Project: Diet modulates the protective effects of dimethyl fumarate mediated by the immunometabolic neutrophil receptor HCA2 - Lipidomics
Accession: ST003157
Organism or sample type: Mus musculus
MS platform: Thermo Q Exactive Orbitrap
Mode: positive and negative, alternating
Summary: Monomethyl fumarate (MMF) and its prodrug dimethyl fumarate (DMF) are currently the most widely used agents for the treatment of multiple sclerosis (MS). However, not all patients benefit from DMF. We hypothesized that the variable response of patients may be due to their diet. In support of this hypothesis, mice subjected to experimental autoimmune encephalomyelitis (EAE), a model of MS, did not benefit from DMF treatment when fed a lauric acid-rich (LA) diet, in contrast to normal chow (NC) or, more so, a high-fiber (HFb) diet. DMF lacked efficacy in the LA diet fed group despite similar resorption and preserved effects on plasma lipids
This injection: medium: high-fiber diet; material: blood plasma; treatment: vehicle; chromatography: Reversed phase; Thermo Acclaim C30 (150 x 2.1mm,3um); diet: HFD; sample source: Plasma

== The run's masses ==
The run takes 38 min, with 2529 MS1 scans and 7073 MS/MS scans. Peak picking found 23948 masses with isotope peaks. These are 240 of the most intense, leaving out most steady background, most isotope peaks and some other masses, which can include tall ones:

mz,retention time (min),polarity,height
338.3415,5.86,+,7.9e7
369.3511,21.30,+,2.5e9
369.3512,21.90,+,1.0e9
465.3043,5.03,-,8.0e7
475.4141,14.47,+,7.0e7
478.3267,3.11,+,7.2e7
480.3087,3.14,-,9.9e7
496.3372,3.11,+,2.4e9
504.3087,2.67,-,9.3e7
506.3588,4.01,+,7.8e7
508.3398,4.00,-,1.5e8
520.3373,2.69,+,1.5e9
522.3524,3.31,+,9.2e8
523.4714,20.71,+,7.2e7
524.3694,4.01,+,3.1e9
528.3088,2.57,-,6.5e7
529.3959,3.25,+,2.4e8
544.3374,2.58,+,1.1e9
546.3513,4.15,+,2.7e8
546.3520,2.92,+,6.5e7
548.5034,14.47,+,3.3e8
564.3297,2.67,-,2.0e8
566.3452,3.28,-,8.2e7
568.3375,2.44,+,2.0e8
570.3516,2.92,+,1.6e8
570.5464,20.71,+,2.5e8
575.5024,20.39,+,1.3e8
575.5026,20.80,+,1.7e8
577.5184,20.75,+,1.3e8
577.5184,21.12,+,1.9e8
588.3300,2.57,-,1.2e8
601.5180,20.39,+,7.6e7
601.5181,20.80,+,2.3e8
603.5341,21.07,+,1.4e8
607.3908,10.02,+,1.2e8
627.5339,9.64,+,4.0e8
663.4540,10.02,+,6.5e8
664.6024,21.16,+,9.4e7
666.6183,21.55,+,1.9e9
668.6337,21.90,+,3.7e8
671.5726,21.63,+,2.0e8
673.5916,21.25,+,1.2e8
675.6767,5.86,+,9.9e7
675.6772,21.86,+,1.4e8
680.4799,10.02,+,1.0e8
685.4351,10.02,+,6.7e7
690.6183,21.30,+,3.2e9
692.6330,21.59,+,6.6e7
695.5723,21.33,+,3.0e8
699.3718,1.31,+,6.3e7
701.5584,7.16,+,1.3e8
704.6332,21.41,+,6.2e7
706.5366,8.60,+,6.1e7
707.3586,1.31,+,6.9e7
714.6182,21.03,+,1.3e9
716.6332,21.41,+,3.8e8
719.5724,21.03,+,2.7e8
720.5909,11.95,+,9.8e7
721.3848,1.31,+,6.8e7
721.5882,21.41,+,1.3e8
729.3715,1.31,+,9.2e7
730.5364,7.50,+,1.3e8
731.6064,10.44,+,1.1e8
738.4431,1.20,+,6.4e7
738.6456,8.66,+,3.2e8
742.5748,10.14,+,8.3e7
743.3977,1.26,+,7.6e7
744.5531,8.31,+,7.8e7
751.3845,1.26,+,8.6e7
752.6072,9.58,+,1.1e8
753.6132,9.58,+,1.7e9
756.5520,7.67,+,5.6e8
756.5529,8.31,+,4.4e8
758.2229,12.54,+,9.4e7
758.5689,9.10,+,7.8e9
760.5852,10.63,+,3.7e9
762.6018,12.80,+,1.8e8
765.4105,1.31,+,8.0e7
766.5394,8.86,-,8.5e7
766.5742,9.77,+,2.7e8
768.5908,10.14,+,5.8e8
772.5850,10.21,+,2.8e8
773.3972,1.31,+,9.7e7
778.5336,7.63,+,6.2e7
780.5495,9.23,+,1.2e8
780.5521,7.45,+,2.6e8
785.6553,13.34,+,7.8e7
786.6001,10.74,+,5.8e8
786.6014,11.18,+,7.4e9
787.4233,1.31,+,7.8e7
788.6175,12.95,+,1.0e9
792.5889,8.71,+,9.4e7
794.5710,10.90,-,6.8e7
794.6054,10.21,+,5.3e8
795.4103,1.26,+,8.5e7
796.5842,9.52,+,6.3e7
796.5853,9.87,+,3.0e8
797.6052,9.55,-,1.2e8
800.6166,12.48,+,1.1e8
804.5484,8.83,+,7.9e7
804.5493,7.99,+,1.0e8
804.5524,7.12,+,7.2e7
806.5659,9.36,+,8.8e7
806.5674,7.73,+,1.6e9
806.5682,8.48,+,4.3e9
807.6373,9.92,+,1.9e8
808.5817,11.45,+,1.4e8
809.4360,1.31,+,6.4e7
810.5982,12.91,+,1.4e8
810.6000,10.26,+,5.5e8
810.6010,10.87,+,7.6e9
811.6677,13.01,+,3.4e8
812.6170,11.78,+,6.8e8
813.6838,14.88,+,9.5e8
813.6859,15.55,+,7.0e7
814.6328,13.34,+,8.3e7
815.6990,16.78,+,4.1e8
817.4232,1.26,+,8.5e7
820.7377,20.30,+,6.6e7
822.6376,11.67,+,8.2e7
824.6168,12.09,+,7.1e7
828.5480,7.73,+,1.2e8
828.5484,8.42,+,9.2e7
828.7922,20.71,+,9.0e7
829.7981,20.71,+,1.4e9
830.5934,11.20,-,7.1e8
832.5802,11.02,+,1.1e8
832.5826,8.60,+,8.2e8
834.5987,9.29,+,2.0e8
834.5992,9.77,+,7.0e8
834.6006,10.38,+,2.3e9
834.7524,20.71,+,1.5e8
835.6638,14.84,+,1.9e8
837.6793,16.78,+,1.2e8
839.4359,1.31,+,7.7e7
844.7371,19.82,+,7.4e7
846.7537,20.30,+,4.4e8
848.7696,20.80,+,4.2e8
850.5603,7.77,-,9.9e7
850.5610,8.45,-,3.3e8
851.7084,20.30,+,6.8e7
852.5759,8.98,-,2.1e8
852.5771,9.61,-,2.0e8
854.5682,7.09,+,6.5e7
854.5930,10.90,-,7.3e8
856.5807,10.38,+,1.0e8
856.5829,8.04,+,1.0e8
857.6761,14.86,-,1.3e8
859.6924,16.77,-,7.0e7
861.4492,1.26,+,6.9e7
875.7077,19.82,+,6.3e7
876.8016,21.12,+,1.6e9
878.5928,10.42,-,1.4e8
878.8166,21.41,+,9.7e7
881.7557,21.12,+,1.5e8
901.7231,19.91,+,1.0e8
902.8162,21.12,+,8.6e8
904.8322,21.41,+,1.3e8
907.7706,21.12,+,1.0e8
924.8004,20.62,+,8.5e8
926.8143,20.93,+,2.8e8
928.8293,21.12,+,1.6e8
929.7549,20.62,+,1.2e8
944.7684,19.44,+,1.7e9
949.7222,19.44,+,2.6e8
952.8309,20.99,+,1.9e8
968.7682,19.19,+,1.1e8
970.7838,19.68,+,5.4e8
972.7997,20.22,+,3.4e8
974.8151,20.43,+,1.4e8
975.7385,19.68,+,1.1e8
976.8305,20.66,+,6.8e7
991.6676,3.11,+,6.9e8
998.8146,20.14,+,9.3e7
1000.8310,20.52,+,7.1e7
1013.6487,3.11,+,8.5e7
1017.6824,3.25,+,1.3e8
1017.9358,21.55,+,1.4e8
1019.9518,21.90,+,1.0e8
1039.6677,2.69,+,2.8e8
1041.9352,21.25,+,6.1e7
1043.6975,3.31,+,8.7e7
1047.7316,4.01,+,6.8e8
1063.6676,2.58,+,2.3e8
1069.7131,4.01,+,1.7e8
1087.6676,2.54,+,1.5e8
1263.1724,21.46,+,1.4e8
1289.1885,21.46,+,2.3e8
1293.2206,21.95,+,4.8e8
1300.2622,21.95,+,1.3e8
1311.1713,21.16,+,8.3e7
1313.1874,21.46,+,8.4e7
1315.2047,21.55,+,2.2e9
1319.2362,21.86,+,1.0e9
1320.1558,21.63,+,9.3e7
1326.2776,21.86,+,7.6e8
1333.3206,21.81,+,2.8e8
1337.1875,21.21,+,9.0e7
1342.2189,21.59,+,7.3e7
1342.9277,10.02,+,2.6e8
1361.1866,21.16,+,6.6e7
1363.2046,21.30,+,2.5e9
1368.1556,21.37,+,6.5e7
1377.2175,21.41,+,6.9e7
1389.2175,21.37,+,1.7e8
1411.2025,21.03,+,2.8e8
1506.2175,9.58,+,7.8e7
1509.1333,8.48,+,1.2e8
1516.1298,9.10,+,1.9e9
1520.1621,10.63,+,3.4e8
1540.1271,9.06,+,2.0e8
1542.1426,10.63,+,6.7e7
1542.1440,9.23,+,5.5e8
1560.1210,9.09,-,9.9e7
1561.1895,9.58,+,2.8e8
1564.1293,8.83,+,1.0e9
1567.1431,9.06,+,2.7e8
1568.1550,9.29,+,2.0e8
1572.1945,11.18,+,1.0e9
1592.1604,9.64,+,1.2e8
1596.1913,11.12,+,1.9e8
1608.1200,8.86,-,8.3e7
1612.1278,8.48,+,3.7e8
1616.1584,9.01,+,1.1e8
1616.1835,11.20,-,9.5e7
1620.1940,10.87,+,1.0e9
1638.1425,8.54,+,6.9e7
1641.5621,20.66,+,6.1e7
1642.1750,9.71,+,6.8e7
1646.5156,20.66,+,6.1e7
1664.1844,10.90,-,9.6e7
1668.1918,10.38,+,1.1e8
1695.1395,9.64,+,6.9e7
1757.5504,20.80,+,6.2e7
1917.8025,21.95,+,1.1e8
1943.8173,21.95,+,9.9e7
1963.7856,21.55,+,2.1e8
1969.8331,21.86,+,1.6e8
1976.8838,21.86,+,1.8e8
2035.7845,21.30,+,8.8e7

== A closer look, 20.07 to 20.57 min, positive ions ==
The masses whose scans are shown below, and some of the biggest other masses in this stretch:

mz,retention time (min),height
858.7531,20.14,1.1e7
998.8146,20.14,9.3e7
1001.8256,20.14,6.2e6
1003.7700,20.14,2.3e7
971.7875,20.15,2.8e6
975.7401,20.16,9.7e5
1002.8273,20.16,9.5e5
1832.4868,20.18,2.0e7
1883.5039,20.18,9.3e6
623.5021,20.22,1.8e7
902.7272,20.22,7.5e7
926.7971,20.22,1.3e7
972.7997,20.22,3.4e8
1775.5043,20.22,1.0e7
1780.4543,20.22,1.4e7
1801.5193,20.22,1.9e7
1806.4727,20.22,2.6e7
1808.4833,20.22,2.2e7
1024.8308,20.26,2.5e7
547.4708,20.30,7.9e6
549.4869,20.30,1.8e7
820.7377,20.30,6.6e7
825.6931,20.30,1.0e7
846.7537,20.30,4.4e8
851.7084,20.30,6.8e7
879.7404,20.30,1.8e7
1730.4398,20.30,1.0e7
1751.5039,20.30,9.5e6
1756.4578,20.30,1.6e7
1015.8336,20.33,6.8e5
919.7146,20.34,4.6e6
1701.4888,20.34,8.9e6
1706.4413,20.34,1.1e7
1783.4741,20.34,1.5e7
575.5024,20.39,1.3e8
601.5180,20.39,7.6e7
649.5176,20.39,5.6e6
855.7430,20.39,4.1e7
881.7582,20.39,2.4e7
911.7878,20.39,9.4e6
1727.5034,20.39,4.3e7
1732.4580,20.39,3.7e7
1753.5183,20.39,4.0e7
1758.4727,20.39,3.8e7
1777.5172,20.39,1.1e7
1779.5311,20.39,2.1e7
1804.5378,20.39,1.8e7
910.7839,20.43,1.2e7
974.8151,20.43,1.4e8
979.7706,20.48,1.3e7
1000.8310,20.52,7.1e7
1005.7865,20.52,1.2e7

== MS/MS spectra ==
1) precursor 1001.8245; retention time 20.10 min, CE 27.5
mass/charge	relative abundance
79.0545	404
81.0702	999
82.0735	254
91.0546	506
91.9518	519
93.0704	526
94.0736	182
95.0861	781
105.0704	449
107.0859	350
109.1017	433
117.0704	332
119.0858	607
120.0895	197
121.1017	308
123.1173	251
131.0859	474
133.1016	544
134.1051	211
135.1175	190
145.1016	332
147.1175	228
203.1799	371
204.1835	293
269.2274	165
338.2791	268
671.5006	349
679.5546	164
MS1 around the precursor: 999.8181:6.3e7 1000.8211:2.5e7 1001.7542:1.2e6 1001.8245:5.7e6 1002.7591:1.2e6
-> Best ion formula, uncertain: C64H109N2O6+. This ion alone may not settle the call. Estimated probability 0.73.
Peak formulas, by exact mass: m/z 79.0545 C6H7+; m/z 81.0702 C6H9+; m/z 91.0546 C7H7+; m/z 93.0704 C7H9+; m/z 95.0861 C7H11+; m/z 105.0704 C8H9+; m/z 107.0859 C8H11+; m/z 109.1017 C8H13+; m/z 117.0704 C9H9+; m/z 119.0858 C9H11+; m/z 121.1017 C9H13+; m/z 123.1173 C9H15+; m/z 131.0859 C10H11+; m/z 133.1016 C10H13+; m/z 135.1175 C10H15+; m/z 145.1016 C11H13+; m/z 147.1175 C11H15+; m/z 203.1799 C15H23+; m/z 269.2274 C20H29+

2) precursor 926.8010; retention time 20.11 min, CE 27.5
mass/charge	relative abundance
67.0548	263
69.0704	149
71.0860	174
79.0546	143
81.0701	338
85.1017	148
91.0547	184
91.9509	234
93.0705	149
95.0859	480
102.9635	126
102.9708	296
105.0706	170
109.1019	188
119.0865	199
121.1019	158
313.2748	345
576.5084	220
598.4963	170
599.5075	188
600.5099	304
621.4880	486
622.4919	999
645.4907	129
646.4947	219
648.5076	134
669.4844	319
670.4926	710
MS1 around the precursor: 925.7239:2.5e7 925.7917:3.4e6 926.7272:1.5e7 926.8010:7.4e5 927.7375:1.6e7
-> Best ion formula, uncertain: C59H106NO6+. The selected precursor is its M+2 isotope peak. Estimated probability 0.82. The spectrum may be mixed.

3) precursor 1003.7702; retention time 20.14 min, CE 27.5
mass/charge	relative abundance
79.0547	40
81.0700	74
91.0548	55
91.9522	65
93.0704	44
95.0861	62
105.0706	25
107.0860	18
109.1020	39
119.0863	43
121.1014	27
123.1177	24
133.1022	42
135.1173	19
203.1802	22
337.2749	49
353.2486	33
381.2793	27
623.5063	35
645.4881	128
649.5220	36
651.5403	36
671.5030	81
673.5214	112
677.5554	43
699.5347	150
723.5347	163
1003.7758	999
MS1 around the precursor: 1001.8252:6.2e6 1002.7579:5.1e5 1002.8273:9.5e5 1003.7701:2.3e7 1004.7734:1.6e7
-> Best ion formula, uncertain: C65H104NaO6+.
Peak formulas, by exact mass: m/z 79.0547 C6H7+; m/z 81.0700 C6H9+; m/z 91.0548 C7H7+; m/z 93.0704 C7H9+; m/z 95.0861 C7H11+; m/z 105.0706 C8H9+; m/z 107.0860 C8H11+; m/z 109.1020 C8H13+; m/z 119.0863 C9H11+; m/z 121.1014 C9H13+; m/z 123.1177 C9H15+; m/z 133.1022 C10H13+; m/z 135.1173 C10H15+; m/z 203.1802 C15H23+; m/z 651.5403 C43H71O4+; m/z 1003.7758 C65H104NaO6+ (precursor)

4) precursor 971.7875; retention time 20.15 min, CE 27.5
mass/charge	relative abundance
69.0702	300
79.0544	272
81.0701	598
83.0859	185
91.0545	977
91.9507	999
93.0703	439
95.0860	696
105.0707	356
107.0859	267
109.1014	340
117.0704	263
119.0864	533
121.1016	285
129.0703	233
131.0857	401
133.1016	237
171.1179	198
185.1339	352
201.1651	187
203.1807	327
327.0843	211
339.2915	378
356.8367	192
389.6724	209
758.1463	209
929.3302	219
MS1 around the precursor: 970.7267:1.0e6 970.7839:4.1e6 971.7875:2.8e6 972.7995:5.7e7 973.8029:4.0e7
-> Fragments with one fitting formula: 171.1179 C13H15+, 133.1016 C10H13+, 131.0857 C10H11+, 129.0703 C10H9+, 121.1016 C9H13+, 119.0864 C9H11+, 117.0704 C9H9+, 109.1014 C8H13+, 107.0859 C8H11+, 105.0707 C8H9+, 95.0860 C7H11+, 93.0703 C7H9+, 91.0545 C7H7+, 83.0859 C6H11+, 81.0701 C6H9+, 79.0544 C6H7+, 69.0702 C5H9+.

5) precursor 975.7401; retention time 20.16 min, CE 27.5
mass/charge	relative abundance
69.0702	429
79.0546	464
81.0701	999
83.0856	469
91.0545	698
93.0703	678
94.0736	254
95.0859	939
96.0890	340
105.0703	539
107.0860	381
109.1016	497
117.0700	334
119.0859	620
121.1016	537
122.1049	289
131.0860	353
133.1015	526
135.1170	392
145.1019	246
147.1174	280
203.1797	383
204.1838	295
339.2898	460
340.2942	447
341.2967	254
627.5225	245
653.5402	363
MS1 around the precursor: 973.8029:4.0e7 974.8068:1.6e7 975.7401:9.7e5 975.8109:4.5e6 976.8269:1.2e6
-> Best ion formula, uncertain: C63H100NaO6+.
Peak formulas, by exact mass: m/z 69.0702 C5H9+; m/z 79.0546 C6H7+; m/z 81.0701 C6H9+; m/z 83.0856 C6H11+; m/z 91.0545 C7H7+; m/z 93.0703 C7H9+; m/z 95.0859 C7H11+; m/z 105.0703 C8H9+; m/z 107.0860 C8H11+; m/z 109.1016 C8H13+; m/z 117.0700 C9H9+; m/z 119.0859 C9H11+; m/z 121.1016 C9H13+; m/z 131.0860 C10H11+; m/z 133.1015 C10H13+; m/z 135.1170 C10H15+; m/z 145.1019 C11H13+; m/z 147.1174 C11H15+; m/z 203.1797 C15H23+

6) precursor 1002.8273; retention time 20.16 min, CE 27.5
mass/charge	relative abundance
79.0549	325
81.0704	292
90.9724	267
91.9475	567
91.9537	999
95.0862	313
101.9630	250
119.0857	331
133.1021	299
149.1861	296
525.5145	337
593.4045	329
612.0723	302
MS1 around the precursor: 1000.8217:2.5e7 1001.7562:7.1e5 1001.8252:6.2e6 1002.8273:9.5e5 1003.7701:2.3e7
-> Fragments with one fitting formula: 133.1021 C10H13+, 119.0857 C9H11+, 95.0862 C7H11+, 81.0704 C6H9+, 79.0549 C6H7+.

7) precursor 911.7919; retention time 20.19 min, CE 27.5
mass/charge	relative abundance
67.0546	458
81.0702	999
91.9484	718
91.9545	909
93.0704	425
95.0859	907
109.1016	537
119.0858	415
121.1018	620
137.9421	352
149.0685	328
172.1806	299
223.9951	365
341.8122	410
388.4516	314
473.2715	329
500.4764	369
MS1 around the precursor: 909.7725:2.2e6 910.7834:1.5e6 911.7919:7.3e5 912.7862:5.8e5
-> Best ion formula, uncertain: C58H104NO6+. The selected precursor is its M+1 isotope peak. Estimated probability 0.82.

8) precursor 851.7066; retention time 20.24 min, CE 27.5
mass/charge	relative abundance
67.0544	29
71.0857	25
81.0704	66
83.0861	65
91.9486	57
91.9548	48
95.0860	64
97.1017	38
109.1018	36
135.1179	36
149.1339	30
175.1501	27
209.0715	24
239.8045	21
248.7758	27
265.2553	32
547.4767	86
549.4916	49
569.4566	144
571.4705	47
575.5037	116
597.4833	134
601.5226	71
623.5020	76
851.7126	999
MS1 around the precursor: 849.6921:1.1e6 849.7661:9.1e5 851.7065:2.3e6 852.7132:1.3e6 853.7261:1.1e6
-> Likely formula C53H96O6 ([M+Na]+, ion C53H96NaO6+). Estimated probability 0.91.
Peak formulas, by exact mass: m/z 67.0544 C5H7+; m/z 71.0857 C5H11+; m/z 81.0704 C6H9+; m/z 83.0861 C6H11+; m/z 95.0860 C7H11+; m/z 97.1017 C7H13+; m/z 109.1018 C8H13+; m/z 135.1179 C10H15+; m/z 149.1339 C11H17+; m/z 175.1501 C13H19+; m/z 265.2553 C18H33O+; m/z 547.4767 C35H63O4+; m/z 597.4833 C37H66NaO4+; m/z 623.5020 C39H68NaO4+; m/z 851.7126 C53H96NaO6+ (precursor)

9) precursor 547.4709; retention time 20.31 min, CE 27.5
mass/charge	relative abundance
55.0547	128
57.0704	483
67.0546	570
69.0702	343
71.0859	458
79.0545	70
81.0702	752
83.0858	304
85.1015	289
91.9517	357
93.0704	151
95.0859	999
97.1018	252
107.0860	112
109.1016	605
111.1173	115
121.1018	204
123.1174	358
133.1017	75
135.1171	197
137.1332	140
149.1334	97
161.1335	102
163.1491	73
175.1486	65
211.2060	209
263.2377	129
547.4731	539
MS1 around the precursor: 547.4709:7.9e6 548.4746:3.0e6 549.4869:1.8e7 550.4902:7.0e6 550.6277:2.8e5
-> The ion is C35H63O4+. Estimated probability 0.99. Class: Glycerolipids.
Peak formulas, by exact mass: m/z 55.0547 C4H7+; m/z 57.0704 C4H9+; m/z 67.0546 C5H7+; m/z 69.0702 C5H9+; m/z 71.0859 C5H11+; m/z 79.0545 C6H7+; m/z 81.0702 C6H9+; m/z 83.0858 C6H11+; m/z 85.1015 C6H13+; m/z 93.0704 C7H9+; m/z 95.0859 C7H11+; m/z 97.1018 C7H13+; m/z 107.0860 C8H11+; m/z 109.1016 C8H13+; m/z 111.1173 C8H15+; m/z 121.1018 C9H13+; m/z 123.1174 C9H15+; m/z 133.1017 C10H13+; m/z 135.1171 C10H15+; m/z 137.1332 C10H17+; m/z 149.1334 C11H17+; m/z 161.1335 C12H17+; m/z 163.1491 C12H19+; m/z 175.1486 C13H19+; m/z 211.2060 C14H27O+; m/z 263.2377 C18H31O+; m/z 547.4731 C35H63O4+ (precursor)

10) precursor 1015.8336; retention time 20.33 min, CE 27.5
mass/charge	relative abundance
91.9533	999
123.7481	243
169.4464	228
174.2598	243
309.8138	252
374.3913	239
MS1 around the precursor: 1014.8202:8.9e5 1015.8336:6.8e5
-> Best ion formula, uncertain: C65H111N2O6+. This ion alone may not settle the call. Some main peaks are unassigned, so the spectrum may be mixed.

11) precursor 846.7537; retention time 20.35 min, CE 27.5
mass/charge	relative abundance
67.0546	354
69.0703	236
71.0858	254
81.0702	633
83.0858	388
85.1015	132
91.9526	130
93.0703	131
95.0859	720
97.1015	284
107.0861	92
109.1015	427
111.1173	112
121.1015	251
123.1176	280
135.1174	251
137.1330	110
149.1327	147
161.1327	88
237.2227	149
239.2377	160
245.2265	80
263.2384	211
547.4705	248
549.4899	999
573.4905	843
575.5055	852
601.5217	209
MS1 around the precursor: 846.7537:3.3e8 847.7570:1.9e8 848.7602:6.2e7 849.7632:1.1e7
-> Elutes with scan 8, and together they fit one molecule, C53H96O6, as [M+Na]+ there and [M+NH4]+ here. Level 3: TG 50:3 | C53H96O6 | [M+NH4]+.
Peak formulas, by exact mass: m/z 67.0546 C5H7+; m/z 69.0703 C5H9+; m/z 71.0858 C5H11+; m/z 81.0702 C6H9+; m/z 83.0858 C6H11+; m/z 85.1015 C6H13+; m/z 93.0703 C7H9+; m/z 95.0859 C7H11+; m/z 97.1015 C7H13+; m/z 107.0861 C8H11+; m/z 109.1015 C8H13+; m/z 111.1173 C8H15+; m/z 121.1015 C9H13+; m/z 123.1176 C9H15+; m/z 135.1174 C10H15+; m/z 137.1330 C10H17+; m/z 149.1327 C11H17+; m/z 161.1327 C12H17+; m/z 237.2227 C16H29O+; m/z 239.2377 C16H31O+; m/z 245.2265 C18H29+; m/z 263.2384 C18H31O+; m/z 547.4705 C35H63O4+; m/z 549.4899 C35H65O4+; m/z 573.4905 C37H65O4+; m/z 575.5055 C37H67O4+; m/z 601.5217 C39H69O4+

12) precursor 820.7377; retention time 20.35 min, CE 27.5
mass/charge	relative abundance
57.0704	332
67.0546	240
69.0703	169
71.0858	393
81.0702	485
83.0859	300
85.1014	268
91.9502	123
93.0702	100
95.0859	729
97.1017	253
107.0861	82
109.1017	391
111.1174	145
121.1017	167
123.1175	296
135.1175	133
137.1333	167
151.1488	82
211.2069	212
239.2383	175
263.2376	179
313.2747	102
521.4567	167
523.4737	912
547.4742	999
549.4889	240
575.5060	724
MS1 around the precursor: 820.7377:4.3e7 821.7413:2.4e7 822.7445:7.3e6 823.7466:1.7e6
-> [M+NH4]+ of TG 48:2, C51H94O6 (rule-based lipid annotation).
Peak formulas, by exact mass: m/z 57.0704 C4H9+; m/z 67.0546 C5H7+; m/z 69.0703 C5H9+; m/z 71.0858 C5H11+; m/z 81.0702 C6H9+; m/z 83.0859 C6H11+; m/z 85.1014 C6H13+; m/z 93.0702 C7H9+; m/z 95.0859 C7H11+; m/z 97.1017 C7H13+; m/z 107.0861 C8H11+; m/z 109.1017 C8H13+; m/z 111.1174 C8H15+; m/z 121.1017 C9H13+; m/z 123.1175 C9H15+; m/z 135.1175 C10H15+; m/z 137.1333 C10H17+; m/z 151.1488 C11H19+; m/z 211.2069 C14H27O+; m/z 239.2383 C16H31O+; m/z 263.2376 C18H31O+; m/z 313.2747 C19H37O3+; m/z 521.4567 C33H61O4+; m/z 523.4737 C33H63O4+; m/z 547.4742 C35H63O4+; m/z 549.4889 C35H65O4+; m/z 575.5060 C37H67O4+

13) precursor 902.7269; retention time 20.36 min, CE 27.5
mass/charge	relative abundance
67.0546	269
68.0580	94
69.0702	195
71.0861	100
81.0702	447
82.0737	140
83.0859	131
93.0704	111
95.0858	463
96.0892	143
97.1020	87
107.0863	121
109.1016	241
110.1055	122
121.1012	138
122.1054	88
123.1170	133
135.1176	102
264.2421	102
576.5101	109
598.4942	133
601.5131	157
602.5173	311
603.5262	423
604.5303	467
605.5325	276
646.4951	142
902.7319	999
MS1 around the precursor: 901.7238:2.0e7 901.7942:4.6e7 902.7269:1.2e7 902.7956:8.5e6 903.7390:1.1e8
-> Best ion formula, uncertain: C57H98NaO6+. Estimated probability 0.83. Class: Glycerolipids. The selected precursor is its M+1 isotope peak.

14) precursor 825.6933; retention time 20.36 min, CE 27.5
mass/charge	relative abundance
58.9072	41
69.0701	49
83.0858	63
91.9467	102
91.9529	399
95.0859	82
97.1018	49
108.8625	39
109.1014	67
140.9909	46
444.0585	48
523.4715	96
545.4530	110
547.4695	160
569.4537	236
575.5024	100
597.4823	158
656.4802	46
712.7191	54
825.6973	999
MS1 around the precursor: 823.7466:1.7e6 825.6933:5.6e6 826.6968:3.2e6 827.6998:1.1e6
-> Comes out with scan 12, and the two masses fit one molecule, C51H94O6, as [M+NH4]+ there and [M+Na]+ here. That would make the ion C51H94NaO6+.
Peak formulas, by exact mass: m/z 69.0701 C5H9+; m/z 83.0858 C6H11+; m/z 95.0859 C7H11+; m/z 97.1018 C7H13+; m/z 109.1014 C8H13+; m/z 545.4530 C33H62NaO4+; m/z 569.4537 C35H62NaO4+; m/z 597.4823 C37H66NaO4+; m/z 825.6973 C51H94NaO6+ (precursor)

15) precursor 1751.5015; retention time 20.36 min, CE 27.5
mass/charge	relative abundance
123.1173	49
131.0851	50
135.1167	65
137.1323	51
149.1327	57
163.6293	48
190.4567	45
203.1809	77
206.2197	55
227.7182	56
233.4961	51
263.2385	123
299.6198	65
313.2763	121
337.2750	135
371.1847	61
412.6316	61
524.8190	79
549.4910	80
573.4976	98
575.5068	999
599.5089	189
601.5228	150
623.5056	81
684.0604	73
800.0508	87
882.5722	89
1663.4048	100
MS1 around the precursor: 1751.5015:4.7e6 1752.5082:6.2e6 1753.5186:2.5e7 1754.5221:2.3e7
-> The ion is C112H200NO12+. This ion alone may not settle the call. Some main peaks are unassigned, so the spectrum may be mixed.

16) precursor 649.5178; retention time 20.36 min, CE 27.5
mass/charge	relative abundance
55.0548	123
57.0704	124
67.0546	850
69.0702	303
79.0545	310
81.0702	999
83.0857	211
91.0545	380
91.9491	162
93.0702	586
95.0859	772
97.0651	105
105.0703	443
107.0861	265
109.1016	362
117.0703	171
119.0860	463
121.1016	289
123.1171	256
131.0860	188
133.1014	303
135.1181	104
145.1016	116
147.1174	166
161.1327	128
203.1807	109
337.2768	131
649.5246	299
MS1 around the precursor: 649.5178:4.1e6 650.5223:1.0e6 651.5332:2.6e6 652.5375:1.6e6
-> Likely formula C43H70O5 ([M+H-H2O]+, ion C43H69O4+). Estimated probability 0.86.
Peak formulas, by exact mass: m/z 55.0548 C4H7+; m/z 57.0704 C4H9+; m/z 67.0546 C5H7+; m/z 69.0702 C5H9+; m/z 79.0545 C6H7+; m/z 81.0702 C6H9+; m/z 83.0857 C6H11+; m/z 91.0545 C7H7+; m/z 93.0702 C7H9+; m/z 95.0859 C7H11+; m/z 97.0651 C6H9O+; m/z 105.0703 C8H9+; m/z 107.0861 C8H11+; m/z 109.1016 C8H13+; m/z 117.0703 C9H9+; m/z 119.0860 C9H11+; m/z 121.1016 C9H13+; m/z 123.1171 C9H15+; m/z 131.0860 C10H11+; m/z 133.1014 C10H13+; m/z 135.1181 C10H15+; m/z 145.1016 C11H13+; m/z 147.1174 C11H15+; m/z 161.1327 C12H17+; m/z 203.1807 C15H23+; m/z 337.2768 C21H37O3+; m/z 649.5246 C43H69O4+ (precursor)

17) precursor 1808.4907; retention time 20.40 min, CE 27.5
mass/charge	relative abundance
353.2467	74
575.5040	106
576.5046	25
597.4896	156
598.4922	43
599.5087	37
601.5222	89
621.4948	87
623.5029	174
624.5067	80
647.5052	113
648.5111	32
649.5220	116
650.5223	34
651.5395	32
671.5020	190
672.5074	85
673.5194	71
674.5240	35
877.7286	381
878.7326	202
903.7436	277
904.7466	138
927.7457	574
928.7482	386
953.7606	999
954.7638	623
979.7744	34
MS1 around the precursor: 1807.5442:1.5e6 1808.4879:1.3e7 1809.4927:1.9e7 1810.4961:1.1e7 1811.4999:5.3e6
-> Best ion formula, uncertain: C116H200NaO12+. This ion alone may not settle the call. Some main peaks are unassigned, so the spectrum may be mixed.

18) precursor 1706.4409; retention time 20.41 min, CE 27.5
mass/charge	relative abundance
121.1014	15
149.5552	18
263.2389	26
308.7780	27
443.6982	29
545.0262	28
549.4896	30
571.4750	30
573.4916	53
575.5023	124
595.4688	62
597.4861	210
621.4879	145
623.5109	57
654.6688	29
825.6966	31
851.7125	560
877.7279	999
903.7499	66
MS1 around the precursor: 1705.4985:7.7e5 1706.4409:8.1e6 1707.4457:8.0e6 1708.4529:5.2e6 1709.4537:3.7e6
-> Best ion formula, uncertain: C110H193O12+. This ion alone may not settle the call. Some main peaks are unassigned, so the spectrum may be mixed.

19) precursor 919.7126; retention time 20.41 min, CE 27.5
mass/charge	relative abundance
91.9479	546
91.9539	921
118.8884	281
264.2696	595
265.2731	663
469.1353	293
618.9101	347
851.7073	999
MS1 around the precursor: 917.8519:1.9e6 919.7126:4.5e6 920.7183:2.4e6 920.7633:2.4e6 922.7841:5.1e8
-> The ion is C57H100KO6+. This ion alone may not settle the call. Some main peaks are unassigned, so the spectrum may be mixed.

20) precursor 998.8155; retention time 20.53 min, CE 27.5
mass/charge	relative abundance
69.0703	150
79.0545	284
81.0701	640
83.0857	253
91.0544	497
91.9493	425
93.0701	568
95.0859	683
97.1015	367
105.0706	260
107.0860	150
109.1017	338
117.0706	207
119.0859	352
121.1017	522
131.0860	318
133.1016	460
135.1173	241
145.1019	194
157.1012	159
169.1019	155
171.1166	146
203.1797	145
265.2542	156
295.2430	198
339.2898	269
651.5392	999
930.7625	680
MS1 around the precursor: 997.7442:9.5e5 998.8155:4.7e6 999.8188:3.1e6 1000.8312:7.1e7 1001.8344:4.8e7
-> The ion is C65H108NO6+. Estimated probability 0.99.
Peak formulas, by exact mass: m/z 69.0703 C5H9+; m/z 79.0545 C6H7+; m/z 81.0701 C6H9+; m/z 83.0857 C6H11+; m/z 91.0544 C7H7+; m/z 93.0701 C7H9+; m/z 95.0859 C7H11+; m/z 97.1015 C7H13+; m/z 105.0706 C8H9+; m/z 107.0860 C8H11+; m/z 109.1017 C8H13+; m/z 117.0706 C9H9+; m/z 119.0859 C9H11+; m/z 121.1017 C9H13+; m/z 131.0860 C10H11+; m/z 133.1016 C10H13+; m/z 135.1173 C10H15+; m/z 145.1019 C11H13+; m/z 157.1012 C12H13+; m/z 169.1019 C13H13+; m/z 171.1166 C13H15+; m/z 203.1797 C15H23+; m/z 265.2542 C18H33O+; m/z 295.2430 C22H31+; m/z 339.2898 C21H39O3+; m/z 651.5392 C43H71O4+; m/z 930.7625 C60H100NO6+ loss of C5H8

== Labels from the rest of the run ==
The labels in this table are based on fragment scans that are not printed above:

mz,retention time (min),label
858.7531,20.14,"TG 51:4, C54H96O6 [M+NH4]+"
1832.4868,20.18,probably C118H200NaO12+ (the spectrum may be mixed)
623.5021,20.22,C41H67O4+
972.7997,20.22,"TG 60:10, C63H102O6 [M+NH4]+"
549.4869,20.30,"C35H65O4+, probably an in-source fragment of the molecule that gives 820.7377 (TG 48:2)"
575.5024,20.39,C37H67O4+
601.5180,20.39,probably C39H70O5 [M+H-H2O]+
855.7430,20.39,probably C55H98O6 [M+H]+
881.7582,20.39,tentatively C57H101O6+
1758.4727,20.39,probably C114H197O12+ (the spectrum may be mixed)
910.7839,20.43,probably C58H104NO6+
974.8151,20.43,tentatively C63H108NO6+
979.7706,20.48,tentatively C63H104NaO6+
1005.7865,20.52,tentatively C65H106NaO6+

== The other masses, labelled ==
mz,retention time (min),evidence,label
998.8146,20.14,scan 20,C65H108NO6+
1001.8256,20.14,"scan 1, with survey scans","probably an isotope peak of 998.8146, and not the ion that its scan alone suggests"
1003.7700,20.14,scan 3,tentatively C65H104NaO6+
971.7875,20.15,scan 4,unknown
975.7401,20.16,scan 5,tentatively C63H100NaO6+
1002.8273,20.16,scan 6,unknown
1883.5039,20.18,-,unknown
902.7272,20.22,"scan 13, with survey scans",probably an isotope peak of 901.7240
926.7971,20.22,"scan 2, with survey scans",probably an isotope peak of 922.7845
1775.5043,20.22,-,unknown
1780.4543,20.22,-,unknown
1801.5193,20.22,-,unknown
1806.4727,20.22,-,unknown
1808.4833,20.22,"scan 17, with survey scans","probably an isotope peak of 1806.4727, and not the ion that its scan alone suggests"
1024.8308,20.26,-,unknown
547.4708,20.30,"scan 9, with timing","C35H63O4+, probably an in-source fragment of the molecule that gives 846.7537 (TG 50:3)"
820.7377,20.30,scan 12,"TG 48:2, C51H94O6 [M+NH4]+"
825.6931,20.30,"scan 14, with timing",probably [M+Na]+ of the molecule that gives 820.7377 (TG 48:2)
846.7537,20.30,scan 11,"TG 50:3, C53H96O6 [M+NH4]+"
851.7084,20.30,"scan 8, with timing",probably [M+Na]+ of the molecule that gives 846.7537 (TG 50:3)
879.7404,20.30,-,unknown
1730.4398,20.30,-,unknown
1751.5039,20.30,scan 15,probably C112H200NO12+ (the spectrum may be mixed)
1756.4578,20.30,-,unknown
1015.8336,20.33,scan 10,tentatively C65H111N2O6+ (the spectrum may be mixed)
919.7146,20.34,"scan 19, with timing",probably [M+K]+ of the molecule that gives 881.7582 (tentatively C57H100O6)
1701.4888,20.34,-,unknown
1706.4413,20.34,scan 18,tentatively C110H193O12+ (the spectrum may be mixed)
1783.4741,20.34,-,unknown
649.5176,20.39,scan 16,probably C43H70O5 [M+H-H2O]+
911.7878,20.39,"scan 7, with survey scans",probably an isotope peak of 910.7839
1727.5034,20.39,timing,probably [2M+NH4]+ of the molecule that gives 855.7430 (C55H98O6)
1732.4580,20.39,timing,probably [2M+Na]+ of the molecule that gives 855.7430 (C55H98O6)
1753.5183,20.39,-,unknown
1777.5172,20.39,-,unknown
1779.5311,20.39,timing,probably [2M+NH4]+ of the molecule that gives 881.7582 (tentatively C57H100O6)
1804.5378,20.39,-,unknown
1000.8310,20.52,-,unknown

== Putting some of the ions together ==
- At 20.30 min, 3 masses probably come from one molecule, TG 50:3 (C53H96O6): 846.7537 [M+NH4]+, 851.7084 [M+Na]+ and 547.4708 fragment.
- At 20.30 min, 3 masses probably come from one molecule, TG 48:2 (C51H94O6): 820.7377 [M+NH4]+, 825.6931 [M+Na]+ and 549.4869 fragment.
- At 20.39 min, 3 masses probably come from one molecule, C55H98O6: 855.7430 [M+H]+, 1732.4580 [2M+Na]+ and 1727.5034 [2M+NH4]+.
- At 20.39 min, 3 masses probably come from one molecule, C57H100O6: 881.7582 [M+H]+, 919.7146 [M+K]+ and 1779.5311 [2M+NH4]+.